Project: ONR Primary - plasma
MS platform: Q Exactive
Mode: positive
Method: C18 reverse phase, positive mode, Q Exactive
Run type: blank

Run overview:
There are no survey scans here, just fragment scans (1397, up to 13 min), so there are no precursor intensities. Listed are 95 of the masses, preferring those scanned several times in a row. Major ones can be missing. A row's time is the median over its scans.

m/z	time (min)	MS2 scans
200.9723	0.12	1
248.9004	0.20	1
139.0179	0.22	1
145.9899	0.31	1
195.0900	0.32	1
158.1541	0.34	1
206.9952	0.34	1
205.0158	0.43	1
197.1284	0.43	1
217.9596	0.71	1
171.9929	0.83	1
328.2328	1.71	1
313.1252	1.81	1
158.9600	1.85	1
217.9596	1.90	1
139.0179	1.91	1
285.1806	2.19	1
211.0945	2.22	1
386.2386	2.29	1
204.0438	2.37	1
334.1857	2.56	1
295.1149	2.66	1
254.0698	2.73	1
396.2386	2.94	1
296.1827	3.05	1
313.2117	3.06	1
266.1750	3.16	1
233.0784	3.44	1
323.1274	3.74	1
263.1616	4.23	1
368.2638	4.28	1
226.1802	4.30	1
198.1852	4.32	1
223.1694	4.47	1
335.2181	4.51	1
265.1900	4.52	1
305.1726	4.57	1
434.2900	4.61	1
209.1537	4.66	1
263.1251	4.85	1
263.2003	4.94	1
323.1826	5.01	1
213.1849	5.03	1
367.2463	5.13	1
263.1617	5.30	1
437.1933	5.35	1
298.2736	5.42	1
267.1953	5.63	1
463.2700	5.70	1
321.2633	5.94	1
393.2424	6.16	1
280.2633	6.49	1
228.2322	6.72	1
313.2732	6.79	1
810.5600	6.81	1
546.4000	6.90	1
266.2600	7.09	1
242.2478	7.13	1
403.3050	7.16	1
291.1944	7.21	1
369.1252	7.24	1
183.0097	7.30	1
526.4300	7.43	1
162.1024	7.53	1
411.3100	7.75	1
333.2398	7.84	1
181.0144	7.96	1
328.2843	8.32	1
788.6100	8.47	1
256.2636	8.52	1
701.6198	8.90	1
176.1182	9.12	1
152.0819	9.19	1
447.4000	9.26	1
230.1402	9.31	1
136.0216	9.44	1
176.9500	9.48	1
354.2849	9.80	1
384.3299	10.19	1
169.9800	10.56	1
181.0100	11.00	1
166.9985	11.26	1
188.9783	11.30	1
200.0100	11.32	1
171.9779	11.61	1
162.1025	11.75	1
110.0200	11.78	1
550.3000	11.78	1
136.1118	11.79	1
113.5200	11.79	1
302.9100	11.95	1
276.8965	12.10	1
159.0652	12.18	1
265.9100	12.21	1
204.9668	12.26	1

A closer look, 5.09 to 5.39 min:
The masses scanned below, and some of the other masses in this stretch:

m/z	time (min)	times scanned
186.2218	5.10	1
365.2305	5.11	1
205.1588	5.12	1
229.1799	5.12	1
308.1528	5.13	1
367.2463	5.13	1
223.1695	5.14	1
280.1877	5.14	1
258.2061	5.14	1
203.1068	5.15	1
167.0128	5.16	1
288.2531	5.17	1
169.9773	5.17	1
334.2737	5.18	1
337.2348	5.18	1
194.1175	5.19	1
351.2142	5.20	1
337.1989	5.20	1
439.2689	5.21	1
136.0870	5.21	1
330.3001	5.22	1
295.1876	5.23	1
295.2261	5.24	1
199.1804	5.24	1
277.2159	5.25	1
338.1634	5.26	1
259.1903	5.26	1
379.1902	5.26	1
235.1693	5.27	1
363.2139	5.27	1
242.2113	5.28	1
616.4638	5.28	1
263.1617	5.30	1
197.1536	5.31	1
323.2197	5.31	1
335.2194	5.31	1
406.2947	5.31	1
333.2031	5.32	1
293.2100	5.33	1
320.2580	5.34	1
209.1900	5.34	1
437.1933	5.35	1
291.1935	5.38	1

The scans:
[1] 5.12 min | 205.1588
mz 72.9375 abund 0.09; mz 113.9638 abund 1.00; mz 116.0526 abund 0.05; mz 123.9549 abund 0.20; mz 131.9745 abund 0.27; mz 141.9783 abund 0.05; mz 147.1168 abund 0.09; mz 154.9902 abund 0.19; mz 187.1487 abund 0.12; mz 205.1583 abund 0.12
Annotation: Ion formula C14H21O+; adduct and structure open. Some main peaks are unassigned, so the spectrum may be mixed.

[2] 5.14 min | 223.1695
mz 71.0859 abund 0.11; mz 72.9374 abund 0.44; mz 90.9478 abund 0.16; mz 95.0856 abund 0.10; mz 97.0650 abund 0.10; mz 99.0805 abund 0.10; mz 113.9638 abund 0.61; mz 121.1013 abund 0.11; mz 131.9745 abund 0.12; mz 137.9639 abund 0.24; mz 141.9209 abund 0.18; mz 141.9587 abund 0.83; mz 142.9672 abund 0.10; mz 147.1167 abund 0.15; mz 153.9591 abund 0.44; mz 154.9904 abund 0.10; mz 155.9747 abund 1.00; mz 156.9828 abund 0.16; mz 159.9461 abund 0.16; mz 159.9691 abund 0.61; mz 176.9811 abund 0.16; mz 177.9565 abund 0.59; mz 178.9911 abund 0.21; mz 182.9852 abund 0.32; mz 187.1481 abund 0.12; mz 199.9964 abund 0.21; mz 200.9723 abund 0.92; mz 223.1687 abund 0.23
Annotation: Tentative composition C14H23O2+. Some main peaks are unassigned, so the spectrum may be mixed.

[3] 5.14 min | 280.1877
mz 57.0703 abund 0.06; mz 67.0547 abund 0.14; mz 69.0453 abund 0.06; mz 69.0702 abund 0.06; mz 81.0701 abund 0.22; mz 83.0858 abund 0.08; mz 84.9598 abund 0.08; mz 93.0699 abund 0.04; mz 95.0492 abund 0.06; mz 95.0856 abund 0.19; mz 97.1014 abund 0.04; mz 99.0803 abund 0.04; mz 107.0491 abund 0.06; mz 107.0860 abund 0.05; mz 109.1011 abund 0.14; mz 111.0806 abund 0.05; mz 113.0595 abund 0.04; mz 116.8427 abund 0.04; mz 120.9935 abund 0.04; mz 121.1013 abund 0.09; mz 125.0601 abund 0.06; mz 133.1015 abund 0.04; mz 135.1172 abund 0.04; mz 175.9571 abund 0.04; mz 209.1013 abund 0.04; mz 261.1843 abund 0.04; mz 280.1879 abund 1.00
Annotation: Likely formula C14H27NO3 ([M+Na]+, ion C14H27NNaO3+). Another ion of the same compound would help confirm this. Estimated probability 0.79.
Peak assignments: m/z 280.1879 C14H27NNaO3+ precursor; m/z 135.1172 C10H15+; m/z 133.1015 C10H13+; m/z 125.0601 C7H9O2+; m/z 121.1013 C9H13+; m/z 113.0595 C6H9O2+; m/z 111.0806 C7H11O+; m/z 109.1011 C8H13+; m/z 107.0860 C8H11+; m/z 107.0491 C7H7O+; m/z 99.0803 C6H11O+; m/z 97.1014 C7H13+; m/z 95.0856 C7H11+; m/z 95.0492 C6H7O+; m/z 93.0699 C7H9+; m/z 83.0858 C6H11+; m/z 81.0701 C6H9+; m/z 69.0702 C5H9+; m/z 67.0547 C5H7+; m/z 57.0703 C4H9+

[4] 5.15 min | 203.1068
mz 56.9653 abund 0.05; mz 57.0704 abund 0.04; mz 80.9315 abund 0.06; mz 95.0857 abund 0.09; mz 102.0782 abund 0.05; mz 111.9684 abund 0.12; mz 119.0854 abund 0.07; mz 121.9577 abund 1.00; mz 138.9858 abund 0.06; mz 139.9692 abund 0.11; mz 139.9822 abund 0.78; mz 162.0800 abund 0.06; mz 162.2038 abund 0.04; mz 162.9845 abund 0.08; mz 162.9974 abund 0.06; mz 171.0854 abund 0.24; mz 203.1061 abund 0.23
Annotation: Tentative composition C13H15O2+. This scan alone may not settle the call. Some main peaks are unassigned, so the spectrum may be mixed.

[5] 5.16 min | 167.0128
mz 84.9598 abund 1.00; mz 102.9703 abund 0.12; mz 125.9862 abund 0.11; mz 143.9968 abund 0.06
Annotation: Likely inorganic or metal-containing ion. Estimated probability 0.80.

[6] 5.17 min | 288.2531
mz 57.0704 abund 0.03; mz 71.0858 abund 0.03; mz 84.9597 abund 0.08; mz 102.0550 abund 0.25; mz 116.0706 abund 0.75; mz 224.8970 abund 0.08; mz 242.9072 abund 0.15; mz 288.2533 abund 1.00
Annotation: [M+H]+ of C16H33NO3; a weak lead is 2-(dodecylamino)-3-hydroxybutanoic acid, CCCCCCCCCCCCNC(C(=O)O)C(C)O or something close to it. Estimated probability 0.68.
Peak assignments: m/z 288.2533 C16H34NO3+ precursor; m/z 116.0706 C5H10NO2+; m/z 102.0550 C4H8NO2+; m/z 71.0858 C5H11+; m/z 57.0704 C4H9+

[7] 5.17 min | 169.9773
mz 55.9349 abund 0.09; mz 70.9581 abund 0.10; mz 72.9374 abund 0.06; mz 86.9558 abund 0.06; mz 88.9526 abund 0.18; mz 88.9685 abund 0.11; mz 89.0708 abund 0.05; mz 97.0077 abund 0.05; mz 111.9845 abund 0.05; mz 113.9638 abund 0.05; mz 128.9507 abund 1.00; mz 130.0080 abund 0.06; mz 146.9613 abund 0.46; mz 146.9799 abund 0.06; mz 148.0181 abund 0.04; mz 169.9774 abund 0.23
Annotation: Likely inorganic or metal-containing ion. Estimated probability 0.80.

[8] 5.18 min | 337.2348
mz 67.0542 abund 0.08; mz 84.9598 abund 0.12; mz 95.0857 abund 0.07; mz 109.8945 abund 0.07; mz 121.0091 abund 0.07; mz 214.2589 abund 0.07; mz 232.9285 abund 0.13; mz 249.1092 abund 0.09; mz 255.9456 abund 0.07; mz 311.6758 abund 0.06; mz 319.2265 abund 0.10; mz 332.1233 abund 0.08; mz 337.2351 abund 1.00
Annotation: Tentative composition C18H34NaO4+. This scan alone may not settle the call.

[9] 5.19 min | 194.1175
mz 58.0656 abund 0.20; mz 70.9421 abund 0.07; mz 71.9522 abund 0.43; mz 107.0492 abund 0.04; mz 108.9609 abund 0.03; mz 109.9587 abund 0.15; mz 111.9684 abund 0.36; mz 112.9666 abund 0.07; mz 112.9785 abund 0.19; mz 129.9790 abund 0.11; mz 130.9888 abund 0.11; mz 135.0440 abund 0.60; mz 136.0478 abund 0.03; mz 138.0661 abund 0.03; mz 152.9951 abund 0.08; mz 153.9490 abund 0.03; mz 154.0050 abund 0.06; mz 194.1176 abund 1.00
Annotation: Likely formula C11H16NO2 ([M]+, ion C11H16NO2+).

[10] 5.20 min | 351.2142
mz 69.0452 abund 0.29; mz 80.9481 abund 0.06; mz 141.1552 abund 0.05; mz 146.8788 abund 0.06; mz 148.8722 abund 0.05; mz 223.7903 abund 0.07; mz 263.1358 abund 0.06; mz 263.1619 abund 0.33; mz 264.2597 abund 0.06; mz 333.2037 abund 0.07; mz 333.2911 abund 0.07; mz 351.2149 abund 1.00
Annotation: Tentative composition C18H32NaO5+. This scan alone may not settle the call.

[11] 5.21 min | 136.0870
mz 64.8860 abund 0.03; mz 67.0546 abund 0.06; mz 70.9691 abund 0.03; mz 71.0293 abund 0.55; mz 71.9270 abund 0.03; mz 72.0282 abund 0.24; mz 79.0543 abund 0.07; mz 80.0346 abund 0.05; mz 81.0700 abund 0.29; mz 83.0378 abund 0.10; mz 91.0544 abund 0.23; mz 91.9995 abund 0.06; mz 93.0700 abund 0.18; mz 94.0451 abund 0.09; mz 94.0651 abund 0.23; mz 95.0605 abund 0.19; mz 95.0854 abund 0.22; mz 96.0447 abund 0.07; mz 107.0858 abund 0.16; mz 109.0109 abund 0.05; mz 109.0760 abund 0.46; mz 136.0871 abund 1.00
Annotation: Ion formula C7H10N3+; adduct and structure open.

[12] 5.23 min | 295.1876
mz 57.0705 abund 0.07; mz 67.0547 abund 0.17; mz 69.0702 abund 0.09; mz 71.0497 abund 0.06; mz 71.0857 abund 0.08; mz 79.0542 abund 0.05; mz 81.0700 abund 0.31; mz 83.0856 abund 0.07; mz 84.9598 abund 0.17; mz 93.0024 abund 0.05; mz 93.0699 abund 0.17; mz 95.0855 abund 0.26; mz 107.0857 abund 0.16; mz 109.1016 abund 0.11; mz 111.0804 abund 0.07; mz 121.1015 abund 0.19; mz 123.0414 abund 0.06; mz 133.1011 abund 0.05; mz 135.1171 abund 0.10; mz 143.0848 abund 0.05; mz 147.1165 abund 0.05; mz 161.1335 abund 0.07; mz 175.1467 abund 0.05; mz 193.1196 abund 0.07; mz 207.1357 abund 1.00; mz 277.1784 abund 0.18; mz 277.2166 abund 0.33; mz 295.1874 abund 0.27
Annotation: Likely formula C15H28O4 ([M+Na]+, ion C15H28NaO4+). Estimated probability 0.77.
Peak assignments: m/z 295.1874 C15H28NaO4+ precursor; m/z 277.1784 C15H26NaO3+; m/z 207.1357 C11H20NaO2+; m/z 193.1196 C10H18NaO2+; m/z 161.1335 C12H17+; m/z 147.1165 C11H15+; m/z 143.0848 C11H11+; m/z 135.1171 C10H15+; m/z 133.1011 C10H13+; m/z 123.0414 C5H8NaO2+; m/z 121.1015 C9H13+; m/z 111.0804 C7H11O+; m/z 109.1016 C8H13+; m/z 107.0857 C8H11+; m/z 95.0855 C7H11+; m/z 93.0699 C7H9+; m/z 83.0856 C6H11+; m/z 81.0700 C6H9+; m/z 79.0542 C6H7+; m/z 71.0857 C5H11+; m/z 71.0497 C4H7O+; m/z 69.0702 C5H9+; m/z 67.0547 C5H7+; m/z 57.0705 C4H9+

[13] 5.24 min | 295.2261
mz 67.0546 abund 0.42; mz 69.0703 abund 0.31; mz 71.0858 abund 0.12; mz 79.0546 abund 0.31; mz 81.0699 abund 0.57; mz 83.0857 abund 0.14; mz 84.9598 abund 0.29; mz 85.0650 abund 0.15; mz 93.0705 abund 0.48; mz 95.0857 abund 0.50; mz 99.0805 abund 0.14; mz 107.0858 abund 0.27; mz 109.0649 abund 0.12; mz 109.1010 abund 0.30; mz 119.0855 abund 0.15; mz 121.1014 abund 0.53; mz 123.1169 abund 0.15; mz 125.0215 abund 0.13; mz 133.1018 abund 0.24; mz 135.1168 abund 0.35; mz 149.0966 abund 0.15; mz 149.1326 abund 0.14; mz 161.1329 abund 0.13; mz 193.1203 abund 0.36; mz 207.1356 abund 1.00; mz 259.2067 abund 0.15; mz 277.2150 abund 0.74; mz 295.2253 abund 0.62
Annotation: Ion formula C18H31O3+; adduct and structure open. Estimated probability 1.00.
Peak assignments: m/z 295.2253 C18H31O3+ precursor; m/z 259.2067 C18H27O+; m/z 161.1329 C12H17+; m/z 149.1326 C11H17+; m/z 149.0966 C10H13O+; m/z 135.1168 C10H15+; m/z 133.1018 C10H13+; m/z 123.1169 C9H15+; m/z 121.1014 C9H13+; m/z 119.0855 C9H11+; m/z 109.1010 C8H13+; m/z 109.0649 C7H9O+; m/z 107.0858 C8H11+; m/z 99.0805 C6H11O+; m/z 95.0857 C7H11+; m/z 93.0705 C7H9+; m/z 85.0650 C5H9O+; m/z 83.0857 C6H11+; m/z 81.0699 C6H9+; m/z 79.0546 C6H7+; m/z 71.0858 C5H11+; m/z 69.0703 C5H9+; m/z 67.0546 C5H7+

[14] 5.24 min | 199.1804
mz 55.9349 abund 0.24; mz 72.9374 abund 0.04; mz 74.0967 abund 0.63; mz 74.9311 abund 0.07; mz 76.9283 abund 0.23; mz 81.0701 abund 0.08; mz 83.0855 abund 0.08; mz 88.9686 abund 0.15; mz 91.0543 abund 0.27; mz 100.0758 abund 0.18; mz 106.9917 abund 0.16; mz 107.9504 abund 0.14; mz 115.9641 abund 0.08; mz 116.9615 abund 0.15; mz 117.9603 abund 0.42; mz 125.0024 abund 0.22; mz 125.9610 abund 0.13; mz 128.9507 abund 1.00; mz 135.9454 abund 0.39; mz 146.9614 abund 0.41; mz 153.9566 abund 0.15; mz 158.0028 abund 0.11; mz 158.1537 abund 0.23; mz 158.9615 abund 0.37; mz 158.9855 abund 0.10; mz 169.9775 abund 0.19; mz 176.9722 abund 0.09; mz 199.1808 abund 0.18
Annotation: Tentative composition C11H23N2O+. This spectrum alone may not be enough to confirm it. Some main peaks are unassigned, so the spectrum may be mixed.

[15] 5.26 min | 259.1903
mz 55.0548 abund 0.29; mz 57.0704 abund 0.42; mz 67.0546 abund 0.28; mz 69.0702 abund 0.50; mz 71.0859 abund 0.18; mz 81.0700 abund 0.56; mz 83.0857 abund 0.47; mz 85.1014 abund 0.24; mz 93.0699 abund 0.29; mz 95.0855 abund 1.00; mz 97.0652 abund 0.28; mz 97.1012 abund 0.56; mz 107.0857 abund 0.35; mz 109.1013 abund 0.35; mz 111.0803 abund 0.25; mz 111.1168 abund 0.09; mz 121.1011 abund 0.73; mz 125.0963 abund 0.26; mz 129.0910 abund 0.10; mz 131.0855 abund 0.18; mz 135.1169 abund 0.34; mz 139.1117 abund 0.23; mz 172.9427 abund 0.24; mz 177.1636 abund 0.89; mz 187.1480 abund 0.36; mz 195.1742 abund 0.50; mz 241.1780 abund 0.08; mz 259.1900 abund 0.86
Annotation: [M+H]+ of C14H26O4; probably Tetradecanedioic acid, O=C(O)CCCCCCCCCCCCC(=O)O or a near isomer. Estimated probability 0.70. Class: Fatty Acyls.
Peak assignments: m/z 259.1900 C14H27O4+ precursor; m/z 195.1742 C13H23O+; m/z 187.1480 C14H19+; m/z 177.1636 C13H21+; m/z 139.1117 C9H15O+; m/z 135.1169 C10H15+; m/z 131.0855 C10H11+; m/z 129.0910 C7H13O2+; m/z 125.0963 C8H13O+; m/z 121.1011 C9H13+; m/z 111.1168 C8H15+; m/z 111.0803 C7H11O+; m/z 109.1013 C8H13+; m/z 107.0857 C8H11+; m/z 97.1012 C7H13+; m/z 97.0652 C6H9O+; m/z 95.0855 C7H11+; m/z 93.0699 C7H9+; m/z 85.1014 C6H13+; m/z 83.0857 C6H11+; m/z 81.0700 C6H9+; m/z 71.0859 C5H11+; m/z 69.0702 C5H9+; m/z 67.0546 C5H7+; m/z 57.0704 C4H9+; m/z 55.0548 C4H7+

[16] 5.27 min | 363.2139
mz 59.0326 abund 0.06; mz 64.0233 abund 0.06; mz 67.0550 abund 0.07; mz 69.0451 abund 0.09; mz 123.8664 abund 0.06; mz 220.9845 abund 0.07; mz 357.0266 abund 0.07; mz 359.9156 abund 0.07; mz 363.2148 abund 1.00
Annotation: Ion formula C19H32NaO5+; adduct and structure open. Another ion of the same compound would help confirm this.

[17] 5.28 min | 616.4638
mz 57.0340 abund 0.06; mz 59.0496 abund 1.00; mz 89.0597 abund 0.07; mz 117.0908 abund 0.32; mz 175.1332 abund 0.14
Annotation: [M+NH4]+ of C30H62O11, probably PPG (10), CC(O)COC(C)COC(C)COC(C)COC(C)COC(C)COC(C)COC(C)COC(C)COC(C)CO. Estimated probability 0.81.
Possible structures for C30H62O11 [M+NH4]+ (probability): PPG (10), CC(O)COC(C)COC(C)COC(C)COC(C)COC(C)COC(C)COC(C)COC(C)COC(C)CO 0.81; CC(O)COC(C)COC(C)COC(C)COC(C)COCC(C)OCC(C)OCC(C)OCC(C)OCC(C)O 0.06; none of these 0.13
Peak assignments: m/z 175.1332 C9H19O3+; m/z 117.0908 C6H13O2+; m/z 89.0597 C4H9O2+ from *COC(C)CO; m/z 59.0496 C3H7O+; m/z 57.0340 C3H5O+

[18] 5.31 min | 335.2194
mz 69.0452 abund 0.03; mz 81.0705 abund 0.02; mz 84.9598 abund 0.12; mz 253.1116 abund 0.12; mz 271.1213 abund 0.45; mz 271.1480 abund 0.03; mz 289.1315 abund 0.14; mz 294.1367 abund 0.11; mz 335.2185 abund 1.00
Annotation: Ion formula C18H32NaO4+; adduct and structure open. Another ion of the same compound would help confirm this.

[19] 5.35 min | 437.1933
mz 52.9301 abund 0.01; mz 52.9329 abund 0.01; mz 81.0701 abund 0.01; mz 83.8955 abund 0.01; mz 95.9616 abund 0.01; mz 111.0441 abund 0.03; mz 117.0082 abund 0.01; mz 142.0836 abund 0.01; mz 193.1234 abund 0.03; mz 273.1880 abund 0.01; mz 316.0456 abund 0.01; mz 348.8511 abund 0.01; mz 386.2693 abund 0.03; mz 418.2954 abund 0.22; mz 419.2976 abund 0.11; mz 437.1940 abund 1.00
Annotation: By mass alone: 111.0441 C6H7O2+, 81.0701 C6H9+. No formula scored well. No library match.

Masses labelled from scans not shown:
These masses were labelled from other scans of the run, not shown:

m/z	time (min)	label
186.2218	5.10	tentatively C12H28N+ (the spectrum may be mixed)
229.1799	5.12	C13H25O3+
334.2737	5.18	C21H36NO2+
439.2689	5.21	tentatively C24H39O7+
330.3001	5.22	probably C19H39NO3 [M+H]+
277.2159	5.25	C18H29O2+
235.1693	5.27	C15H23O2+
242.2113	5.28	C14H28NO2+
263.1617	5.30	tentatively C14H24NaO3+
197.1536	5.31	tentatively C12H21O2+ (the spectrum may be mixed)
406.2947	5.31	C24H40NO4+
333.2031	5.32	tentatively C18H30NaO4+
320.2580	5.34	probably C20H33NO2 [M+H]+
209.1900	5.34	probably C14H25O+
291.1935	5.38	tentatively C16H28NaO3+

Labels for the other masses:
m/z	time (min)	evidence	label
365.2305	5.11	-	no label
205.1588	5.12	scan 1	probably C14H21O+ (the spectrum may be mixed)
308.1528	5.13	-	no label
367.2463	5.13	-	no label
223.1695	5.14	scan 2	tentatively C14H23O2+ (the spectrum may be mixed)
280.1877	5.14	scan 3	probably C14H27NO3 [M+Na]+
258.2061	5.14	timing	probably [M+H]+ of the molecule that gives 280.1877 (C14H27NO3)
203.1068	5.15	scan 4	tentatively C13H15O2+ (the spectrum may be mixed)
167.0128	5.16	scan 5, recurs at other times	probably an inorganic or metal-containing ion (perhaps background, or a peak's tail)
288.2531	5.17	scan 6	tentatively 2-(dodecylamino)-3-hydroxybutanoic acid or an isomer, C16H33NO3 [M+H]+
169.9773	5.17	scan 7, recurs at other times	probably an inorganic or metal-containing ion (perhaps background, or a peak's tail)
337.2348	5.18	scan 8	tentatively C18H34NaO4+
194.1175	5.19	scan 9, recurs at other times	probably C11H16NO2 [M]+ (perhaps background, or a peak's tail)
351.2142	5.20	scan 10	tentatively C18H32NaO5+
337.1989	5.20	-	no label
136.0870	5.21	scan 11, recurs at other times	probably C7H10N3+ (perhaps background, or a peak's tail)
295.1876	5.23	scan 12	probably C15H28O4 [M+Na]+
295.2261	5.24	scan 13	C18H31O3+
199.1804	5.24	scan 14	tentatively C11H23N2O+ (the spectrum may be mixed)
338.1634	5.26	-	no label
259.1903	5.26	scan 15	likely Tetradecanedioic acid or an isomer, C14H26O4 [M+H]+
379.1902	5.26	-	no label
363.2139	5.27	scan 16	probably C19H32NaO5+
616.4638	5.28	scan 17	likely PPG (10), C30H62O11 [M+NH4]+, usually a lab contaminant
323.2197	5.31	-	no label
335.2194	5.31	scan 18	probably C18H32NaO4+
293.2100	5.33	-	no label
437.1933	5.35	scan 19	no label

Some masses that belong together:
- At 5.14 min, 2 masses probably come from one molecule, C14H27NO3: 280.1877 [M+Na]+ and 258.2061 [M+H]+.